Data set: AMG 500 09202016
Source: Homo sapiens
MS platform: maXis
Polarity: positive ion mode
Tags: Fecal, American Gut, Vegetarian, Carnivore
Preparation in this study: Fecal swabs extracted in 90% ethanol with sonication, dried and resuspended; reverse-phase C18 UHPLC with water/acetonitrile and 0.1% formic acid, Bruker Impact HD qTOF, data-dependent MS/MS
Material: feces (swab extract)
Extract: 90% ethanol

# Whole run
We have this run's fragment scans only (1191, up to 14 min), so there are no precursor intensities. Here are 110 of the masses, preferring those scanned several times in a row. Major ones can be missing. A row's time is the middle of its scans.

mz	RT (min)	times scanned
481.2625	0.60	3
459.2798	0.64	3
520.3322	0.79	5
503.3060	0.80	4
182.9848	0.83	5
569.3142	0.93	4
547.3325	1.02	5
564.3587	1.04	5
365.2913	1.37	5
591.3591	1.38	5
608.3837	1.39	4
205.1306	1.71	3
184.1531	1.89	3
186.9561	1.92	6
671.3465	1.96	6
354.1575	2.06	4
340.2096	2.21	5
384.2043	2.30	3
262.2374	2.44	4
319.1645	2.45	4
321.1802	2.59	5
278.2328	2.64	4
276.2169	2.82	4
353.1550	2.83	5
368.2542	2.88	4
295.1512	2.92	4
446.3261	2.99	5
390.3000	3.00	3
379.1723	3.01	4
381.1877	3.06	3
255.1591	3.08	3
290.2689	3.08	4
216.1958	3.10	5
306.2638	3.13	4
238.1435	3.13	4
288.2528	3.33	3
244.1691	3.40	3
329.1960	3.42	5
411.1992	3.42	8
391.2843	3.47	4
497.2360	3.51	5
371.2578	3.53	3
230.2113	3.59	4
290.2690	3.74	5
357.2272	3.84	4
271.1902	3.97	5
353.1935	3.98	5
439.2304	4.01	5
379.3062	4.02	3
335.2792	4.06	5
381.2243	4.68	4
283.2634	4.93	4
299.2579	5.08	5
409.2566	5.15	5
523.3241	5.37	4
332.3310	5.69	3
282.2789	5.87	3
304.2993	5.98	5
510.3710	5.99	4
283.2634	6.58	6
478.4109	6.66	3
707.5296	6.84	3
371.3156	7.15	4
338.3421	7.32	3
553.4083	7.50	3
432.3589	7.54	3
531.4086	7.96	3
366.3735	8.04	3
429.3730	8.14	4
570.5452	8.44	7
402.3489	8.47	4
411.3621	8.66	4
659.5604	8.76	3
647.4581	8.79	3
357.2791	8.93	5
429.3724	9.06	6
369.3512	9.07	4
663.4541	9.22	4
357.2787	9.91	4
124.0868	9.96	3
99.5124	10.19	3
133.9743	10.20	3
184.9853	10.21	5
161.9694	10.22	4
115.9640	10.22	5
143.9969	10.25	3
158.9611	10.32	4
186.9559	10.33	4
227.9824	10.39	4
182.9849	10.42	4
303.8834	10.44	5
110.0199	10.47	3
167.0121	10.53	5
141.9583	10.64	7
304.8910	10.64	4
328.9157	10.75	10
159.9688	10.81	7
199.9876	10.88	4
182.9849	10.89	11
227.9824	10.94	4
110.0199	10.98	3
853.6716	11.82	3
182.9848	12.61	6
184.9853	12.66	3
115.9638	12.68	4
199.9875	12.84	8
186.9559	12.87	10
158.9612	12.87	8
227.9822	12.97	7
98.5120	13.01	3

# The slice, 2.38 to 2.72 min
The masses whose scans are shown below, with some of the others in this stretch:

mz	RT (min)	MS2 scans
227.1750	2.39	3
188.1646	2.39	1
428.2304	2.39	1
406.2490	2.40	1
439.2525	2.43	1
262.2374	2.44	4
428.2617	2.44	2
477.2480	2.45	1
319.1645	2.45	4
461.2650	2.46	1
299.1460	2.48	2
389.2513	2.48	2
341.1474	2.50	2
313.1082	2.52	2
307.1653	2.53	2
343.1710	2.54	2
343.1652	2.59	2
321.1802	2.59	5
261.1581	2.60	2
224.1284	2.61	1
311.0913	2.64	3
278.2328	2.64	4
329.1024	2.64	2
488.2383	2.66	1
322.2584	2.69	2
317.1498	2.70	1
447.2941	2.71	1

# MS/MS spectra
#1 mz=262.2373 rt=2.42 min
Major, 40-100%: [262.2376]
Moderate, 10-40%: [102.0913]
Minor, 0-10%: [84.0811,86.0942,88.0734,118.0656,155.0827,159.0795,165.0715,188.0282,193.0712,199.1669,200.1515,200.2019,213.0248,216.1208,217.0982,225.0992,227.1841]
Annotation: Tentative composition C14H32NO3+.

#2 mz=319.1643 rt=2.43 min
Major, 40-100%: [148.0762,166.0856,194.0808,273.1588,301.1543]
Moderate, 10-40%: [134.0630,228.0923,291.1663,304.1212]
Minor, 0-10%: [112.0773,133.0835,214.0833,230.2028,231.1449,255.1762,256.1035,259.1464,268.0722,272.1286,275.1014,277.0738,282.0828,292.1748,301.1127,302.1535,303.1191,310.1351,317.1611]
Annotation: Ion C17H23N2O4+, likely [M+H]+ of C17H22N2O4; structure open. This scan alone may not settle the call. (p = 0.77).
Peaks:
301.1543 C17H21N2O3+ (loss of H2O)
275.1014 C14H15N2O4+ (loss of C3H8)
273.1588 C16H21N2O2+ (loss of CH2O2)
272.1286 C16H18NO3+ (loss of CH5NO)
194.0808 C10H12NO3+
166.0856 C9H12NO2+
148.0762 C9H10NO+
Ranked candidates for C17H22N2O4 [M+H]+:
CCc1c(Cc2[nH]c(C(=O)O)c(C)c2CC)[nH]c(C(=O)O)c1C: 31%
CCc1c(Cc2[nH]c(C(=O)O)c(CC)c2C)[nH]c(C(=O)O)c1C: 3%
none of these: 66%

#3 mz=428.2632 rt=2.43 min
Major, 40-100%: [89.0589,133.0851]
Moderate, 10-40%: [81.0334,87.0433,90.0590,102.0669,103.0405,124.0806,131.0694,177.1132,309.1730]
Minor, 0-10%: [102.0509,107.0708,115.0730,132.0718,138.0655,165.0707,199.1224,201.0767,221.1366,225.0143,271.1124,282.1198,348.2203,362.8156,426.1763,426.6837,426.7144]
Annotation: Tentative composition C22H38NO7+. (p = 0.58).
Peaks:
309.1730 C20H23NO2+•
133.0851 C6H13O3+
131.0694 C6H11O3+
107.0708 C4H11O3+
103.0405 C7H5N+•
89.0589 C4H9O2+
87.0433 C4H7O2+
81.0334 C5H5O+

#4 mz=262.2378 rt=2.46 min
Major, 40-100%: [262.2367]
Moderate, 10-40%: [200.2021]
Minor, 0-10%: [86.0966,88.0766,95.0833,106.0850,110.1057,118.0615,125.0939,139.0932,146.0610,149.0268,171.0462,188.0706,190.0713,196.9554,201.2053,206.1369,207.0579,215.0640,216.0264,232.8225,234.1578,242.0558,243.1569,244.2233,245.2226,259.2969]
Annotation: Composition C14H32NO3+; not identified further. This scan alone may not settle the call.

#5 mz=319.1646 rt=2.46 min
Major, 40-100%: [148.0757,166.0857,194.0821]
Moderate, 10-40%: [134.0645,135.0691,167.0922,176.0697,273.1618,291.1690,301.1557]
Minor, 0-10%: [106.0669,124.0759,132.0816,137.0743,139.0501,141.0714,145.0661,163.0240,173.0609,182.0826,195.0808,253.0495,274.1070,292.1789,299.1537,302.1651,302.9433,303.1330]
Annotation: Ion C17H23N2O4+, likely [M+H]+ of C17H22N2O4; structure open. This scan alone may not settle the call. (p = 0.77).
Peaks:
303.1330 C16H19N2O4+ (loss of CH4)
291.1690 C16H23N2O3+ (loss of CO)
274.1070 C15H16NO4+ (loss of C2H7N)
195.0808 C14H11O+
176.0697 C10H10NO2+
166.0857 C9H12NO2+
148.0757 C9H10NO+
139.0501 C6H7N2O2+
124.0759 C7H10NO+
Ranked candidates for C17H22N2O4 [M+H]+:
CCc1c(Cc2[nH]c(C(=O)O)c(C)c2CC)[nH]c(C(=O)O)c1C: 31%
CCc1c(Cc2[nH]c(C(=O)O)c(CC)c2C)[nH]c(C(=O)O)c1C: 3%
none of these: 66%

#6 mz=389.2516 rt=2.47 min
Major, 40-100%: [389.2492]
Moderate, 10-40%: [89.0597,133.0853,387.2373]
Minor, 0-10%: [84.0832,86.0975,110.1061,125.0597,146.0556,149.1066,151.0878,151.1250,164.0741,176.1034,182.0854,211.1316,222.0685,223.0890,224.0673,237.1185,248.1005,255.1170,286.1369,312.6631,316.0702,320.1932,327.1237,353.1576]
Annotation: Small ions: 149.1066 C9H13N2+, 125.0597 C7H9O2+, 89.0597 C4H9O2+. Commonly read as 89.0597 (polyethylene glycol unit), though other structures fit. No confident formula. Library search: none.

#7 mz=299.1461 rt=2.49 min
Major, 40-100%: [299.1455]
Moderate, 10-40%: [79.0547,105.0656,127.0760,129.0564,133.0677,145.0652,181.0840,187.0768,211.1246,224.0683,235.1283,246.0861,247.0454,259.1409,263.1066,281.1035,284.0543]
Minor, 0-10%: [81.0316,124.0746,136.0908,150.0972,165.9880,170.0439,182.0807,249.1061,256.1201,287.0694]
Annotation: Small ions: 105.0656 C3H9N2O2+, 79.0547 C6H7+. No confident formula. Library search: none.

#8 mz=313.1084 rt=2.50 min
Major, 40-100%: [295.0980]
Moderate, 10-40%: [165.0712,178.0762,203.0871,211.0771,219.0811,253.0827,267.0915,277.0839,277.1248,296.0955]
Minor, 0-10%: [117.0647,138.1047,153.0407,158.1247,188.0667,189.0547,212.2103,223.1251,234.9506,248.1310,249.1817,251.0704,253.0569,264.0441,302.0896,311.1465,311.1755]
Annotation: Tentative composition C18H17O5+. This scan alone may not settle the call.

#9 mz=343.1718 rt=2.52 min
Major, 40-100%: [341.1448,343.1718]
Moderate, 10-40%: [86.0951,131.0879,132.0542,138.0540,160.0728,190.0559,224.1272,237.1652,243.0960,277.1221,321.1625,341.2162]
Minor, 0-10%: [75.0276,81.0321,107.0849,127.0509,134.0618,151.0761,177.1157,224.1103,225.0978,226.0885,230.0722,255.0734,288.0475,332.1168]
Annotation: Small ions: 107.0849 C8H11+. No confident formula. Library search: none.

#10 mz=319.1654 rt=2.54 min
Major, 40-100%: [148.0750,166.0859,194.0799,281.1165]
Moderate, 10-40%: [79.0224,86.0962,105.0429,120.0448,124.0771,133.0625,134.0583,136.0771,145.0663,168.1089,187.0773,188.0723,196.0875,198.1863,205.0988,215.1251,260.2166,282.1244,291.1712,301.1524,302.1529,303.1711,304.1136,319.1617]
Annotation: Ion C17H23N2O4+, likely [M+H]+ of C17H22N2O4; structure open.

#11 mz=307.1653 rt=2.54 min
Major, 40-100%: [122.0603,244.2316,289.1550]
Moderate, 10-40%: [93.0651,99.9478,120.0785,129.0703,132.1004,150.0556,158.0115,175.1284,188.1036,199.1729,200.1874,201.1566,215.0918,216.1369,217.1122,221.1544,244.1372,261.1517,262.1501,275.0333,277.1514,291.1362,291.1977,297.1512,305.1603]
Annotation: Tentative composition C16H23N2O4+.

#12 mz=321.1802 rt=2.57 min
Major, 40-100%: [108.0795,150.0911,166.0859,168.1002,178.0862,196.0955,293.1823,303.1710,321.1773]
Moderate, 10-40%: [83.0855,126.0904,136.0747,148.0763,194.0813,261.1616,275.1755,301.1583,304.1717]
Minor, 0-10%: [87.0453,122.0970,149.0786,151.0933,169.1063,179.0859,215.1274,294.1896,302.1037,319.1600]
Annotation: Ion C17H25N2O4+, likely [M+H]+ of C17H24N2O4; structure open. (p = 0.96).
Peaks:
321.1773 precursor
303.1710 C17H23N2O3+ (loss of H2O)
275.1755 C16H23N2O2+ (loss of CH2O2)
215.1274 C11H19O4+
196.0955 C10H14NO3+
194.0813 C10H12NO3+
179.0859 C14H11+
178.0862 C10H12NO2+
166.0859 C9H12NO2+
150.0911 C9H12NO+
148.0763 C9H10NO+
136.0747 C8H10NO+
126.0904 C7H12NO+
122.0970 C8H12N+
83.0855 C6H11+

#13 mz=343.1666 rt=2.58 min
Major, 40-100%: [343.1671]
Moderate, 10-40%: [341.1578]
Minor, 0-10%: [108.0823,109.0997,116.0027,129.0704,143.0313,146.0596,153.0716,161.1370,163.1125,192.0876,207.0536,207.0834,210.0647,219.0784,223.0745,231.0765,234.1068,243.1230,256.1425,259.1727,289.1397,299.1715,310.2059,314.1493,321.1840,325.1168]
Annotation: Small ions: 129.0704 C10H9+. No confident formula. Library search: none.

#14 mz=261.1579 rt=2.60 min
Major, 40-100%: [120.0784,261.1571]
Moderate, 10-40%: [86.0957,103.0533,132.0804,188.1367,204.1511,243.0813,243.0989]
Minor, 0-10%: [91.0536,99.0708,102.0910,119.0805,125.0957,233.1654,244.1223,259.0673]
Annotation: Small ions: 132.0804 C9H10N+, 119.0805 C4H11N2O2+, 103.0533 C8H7+, 91.0536 C7H7+, 86.0957 C5H12N+. Commonly read as 86.0957 (leucine or isoleucine immonium), though other structures fit. No confident formula. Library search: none.

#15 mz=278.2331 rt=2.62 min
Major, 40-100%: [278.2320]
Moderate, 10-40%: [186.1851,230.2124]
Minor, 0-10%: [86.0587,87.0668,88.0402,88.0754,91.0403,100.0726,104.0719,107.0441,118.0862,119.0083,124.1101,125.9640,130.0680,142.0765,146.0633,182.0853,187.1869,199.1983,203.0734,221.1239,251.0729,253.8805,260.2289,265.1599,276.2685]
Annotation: Composition C14H32NO4+; not identified further. This scan alone may not settle the call. (p = 0.95).
Peaks:
278.2320 precursor
186.1851 C11H24NO+ (loss of C3H8O3)
118.0862 C5H12NO2+
88.0754 C4H10NO+
Ranked candidates for C14H31NO4 [M+H]+:
3-[2,3-dihydroxypropyl(octyl)amino]propane-1,2-diol, CCCCCCCCN(CC(O)CO)CC(O)CO: 18%
CCCCCCCC[N+]([O-])(CCO)CCOCCO (in silico): 12%
none of these: 70%

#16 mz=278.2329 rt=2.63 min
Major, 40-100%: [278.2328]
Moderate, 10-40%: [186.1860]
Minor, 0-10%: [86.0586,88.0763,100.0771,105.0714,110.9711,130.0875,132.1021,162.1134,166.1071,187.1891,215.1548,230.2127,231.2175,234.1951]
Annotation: Composition C14H32NO4+; not identified further. This scan alone may not settle the call.

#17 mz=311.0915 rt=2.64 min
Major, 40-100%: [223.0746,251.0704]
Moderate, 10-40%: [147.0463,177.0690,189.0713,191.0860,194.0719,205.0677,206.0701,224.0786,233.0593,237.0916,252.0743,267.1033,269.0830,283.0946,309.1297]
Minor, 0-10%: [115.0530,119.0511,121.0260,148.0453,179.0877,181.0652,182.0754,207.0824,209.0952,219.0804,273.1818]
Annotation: Composition C18H15O5+; not identified further. This scan alone may not settle the call. (p = 0.95).
Peaks:
283.0946 C17H15O4+ (loss of CO)
251.0704 C16H11O3+ (loss of C2H4O2)
237.0916 C16H13O2+ (loss of C2H2O3)
233.0593 C16H9O2+ (loss of C2H6O3)
223.0746 C15H11O2+ (loss of C3H4O3)
219.0804 C16H11O+ (loss of C2H4O4)
209.0952 C15H13O+
194.0719 C14H10O+•
191.0860 C15H11+
181.0652 C13H9O+
177.0690 C14H9+

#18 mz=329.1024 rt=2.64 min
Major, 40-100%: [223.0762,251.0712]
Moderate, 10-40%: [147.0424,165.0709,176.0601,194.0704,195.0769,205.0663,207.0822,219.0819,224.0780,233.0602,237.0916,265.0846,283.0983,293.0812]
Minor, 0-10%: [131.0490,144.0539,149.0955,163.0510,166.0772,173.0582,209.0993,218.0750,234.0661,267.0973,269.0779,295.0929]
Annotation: Tentative composition C18H17O6+. Another ion of the same compound would help confirm this.

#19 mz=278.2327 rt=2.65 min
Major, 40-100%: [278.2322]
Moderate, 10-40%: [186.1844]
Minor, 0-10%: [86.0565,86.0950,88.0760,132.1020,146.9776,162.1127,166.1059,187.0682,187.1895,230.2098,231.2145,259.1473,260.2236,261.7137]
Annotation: Ion C14H32NO4+, likely [M+H]+ of C14H31NO4; structure open. (p = 0.73).
Peaks:
278.2322 precursor
230.2098 C13H28NO2+ (loss of CH4O2)
186.1844 C11H24NO+ (loss of C3H8O3)
162.1127 C7H16NO3+
132.1020 C6H14NO2+
88.0760 C4H10NO+
Ranked candidates for C14H31NO4 [M+H]+:
3-[2,3-dihydroxypropyl(octyl)amino]propane-1,2-diol, CCCCCCCCN(CC(O)CO)CC(O)CO: 22%
CCCCCCCC[N+]([O-])(CCO)CCOCCO (in silico): 14%
none of these: 64%

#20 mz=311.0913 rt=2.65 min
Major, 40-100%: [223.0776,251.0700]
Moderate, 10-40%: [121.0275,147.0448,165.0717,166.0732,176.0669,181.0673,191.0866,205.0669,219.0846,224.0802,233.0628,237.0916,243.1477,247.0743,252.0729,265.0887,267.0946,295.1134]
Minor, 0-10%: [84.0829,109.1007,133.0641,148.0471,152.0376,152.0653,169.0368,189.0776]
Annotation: Composition C18H15O5+; not identified further. Much of the strong signal is not assigned to this ion.

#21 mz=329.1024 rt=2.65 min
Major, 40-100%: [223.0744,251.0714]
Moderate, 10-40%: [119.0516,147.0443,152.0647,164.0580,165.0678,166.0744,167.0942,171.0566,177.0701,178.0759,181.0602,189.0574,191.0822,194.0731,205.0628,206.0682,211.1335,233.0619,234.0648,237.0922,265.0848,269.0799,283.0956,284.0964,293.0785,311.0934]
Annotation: Composition C18H17O6+; not identified further.

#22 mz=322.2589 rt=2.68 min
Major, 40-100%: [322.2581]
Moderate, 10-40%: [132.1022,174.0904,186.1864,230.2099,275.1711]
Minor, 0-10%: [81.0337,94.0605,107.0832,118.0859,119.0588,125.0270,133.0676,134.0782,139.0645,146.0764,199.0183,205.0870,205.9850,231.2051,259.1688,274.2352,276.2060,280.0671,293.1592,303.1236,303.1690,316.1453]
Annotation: Small ions: 132.1022 C6H14NO2+, 118.0859 C5H12NO2+, 81.0337 C5H5O+. No confident formula. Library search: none.

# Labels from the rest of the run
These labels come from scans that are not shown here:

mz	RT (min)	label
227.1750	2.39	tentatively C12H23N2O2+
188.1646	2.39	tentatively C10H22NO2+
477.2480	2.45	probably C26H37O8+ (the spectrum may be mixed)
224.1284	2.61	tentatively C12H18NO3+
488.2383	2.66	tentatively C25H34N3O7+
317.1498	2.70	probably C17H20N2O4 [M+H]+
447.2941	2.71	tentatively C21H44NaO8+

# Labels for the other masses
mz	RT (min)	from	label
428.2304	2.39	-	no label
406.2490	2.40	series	probably a PEG-type polymer or detergent, in a series 44.026 Da apart in neutral mass
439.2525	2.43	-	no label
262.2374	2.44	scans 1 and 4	tentatively C14H32NO3+
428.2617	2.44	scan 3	tentatively C22H38NO7+, in a PEG-type series, so probably a contaminant
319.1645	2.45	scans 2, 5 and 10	probably C17H22N2O4 [M+H]+
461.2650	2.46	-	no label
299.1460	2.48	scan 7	no label
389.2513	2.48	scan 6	no label
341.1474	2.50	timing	probably [M+Na]+ of the molecule that gives 319.1645 (C17H22N2O4)
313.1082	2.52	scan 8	tentatively C18H17O5+
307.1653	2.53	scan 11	tentatively C16H23N2O4+
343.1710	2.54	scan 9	no label
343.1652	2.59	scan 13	no label
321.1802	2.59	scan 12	probably C17H24N2O4 [M+H]+
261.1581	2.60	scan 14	no label
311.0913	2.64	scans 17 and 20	probably C18H15O5+
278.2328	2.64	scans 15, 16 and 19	probably C14H31NO4 [M+H]+
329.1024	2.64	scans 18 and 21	tentatively C18H17O6+
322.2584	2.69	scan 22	no label

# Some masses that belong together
- At 2.45 min, 2 masses probably come from one molecule, C17H22N2O4: 319.1645 [M+H]+ and 341.1474 [M+Na]+.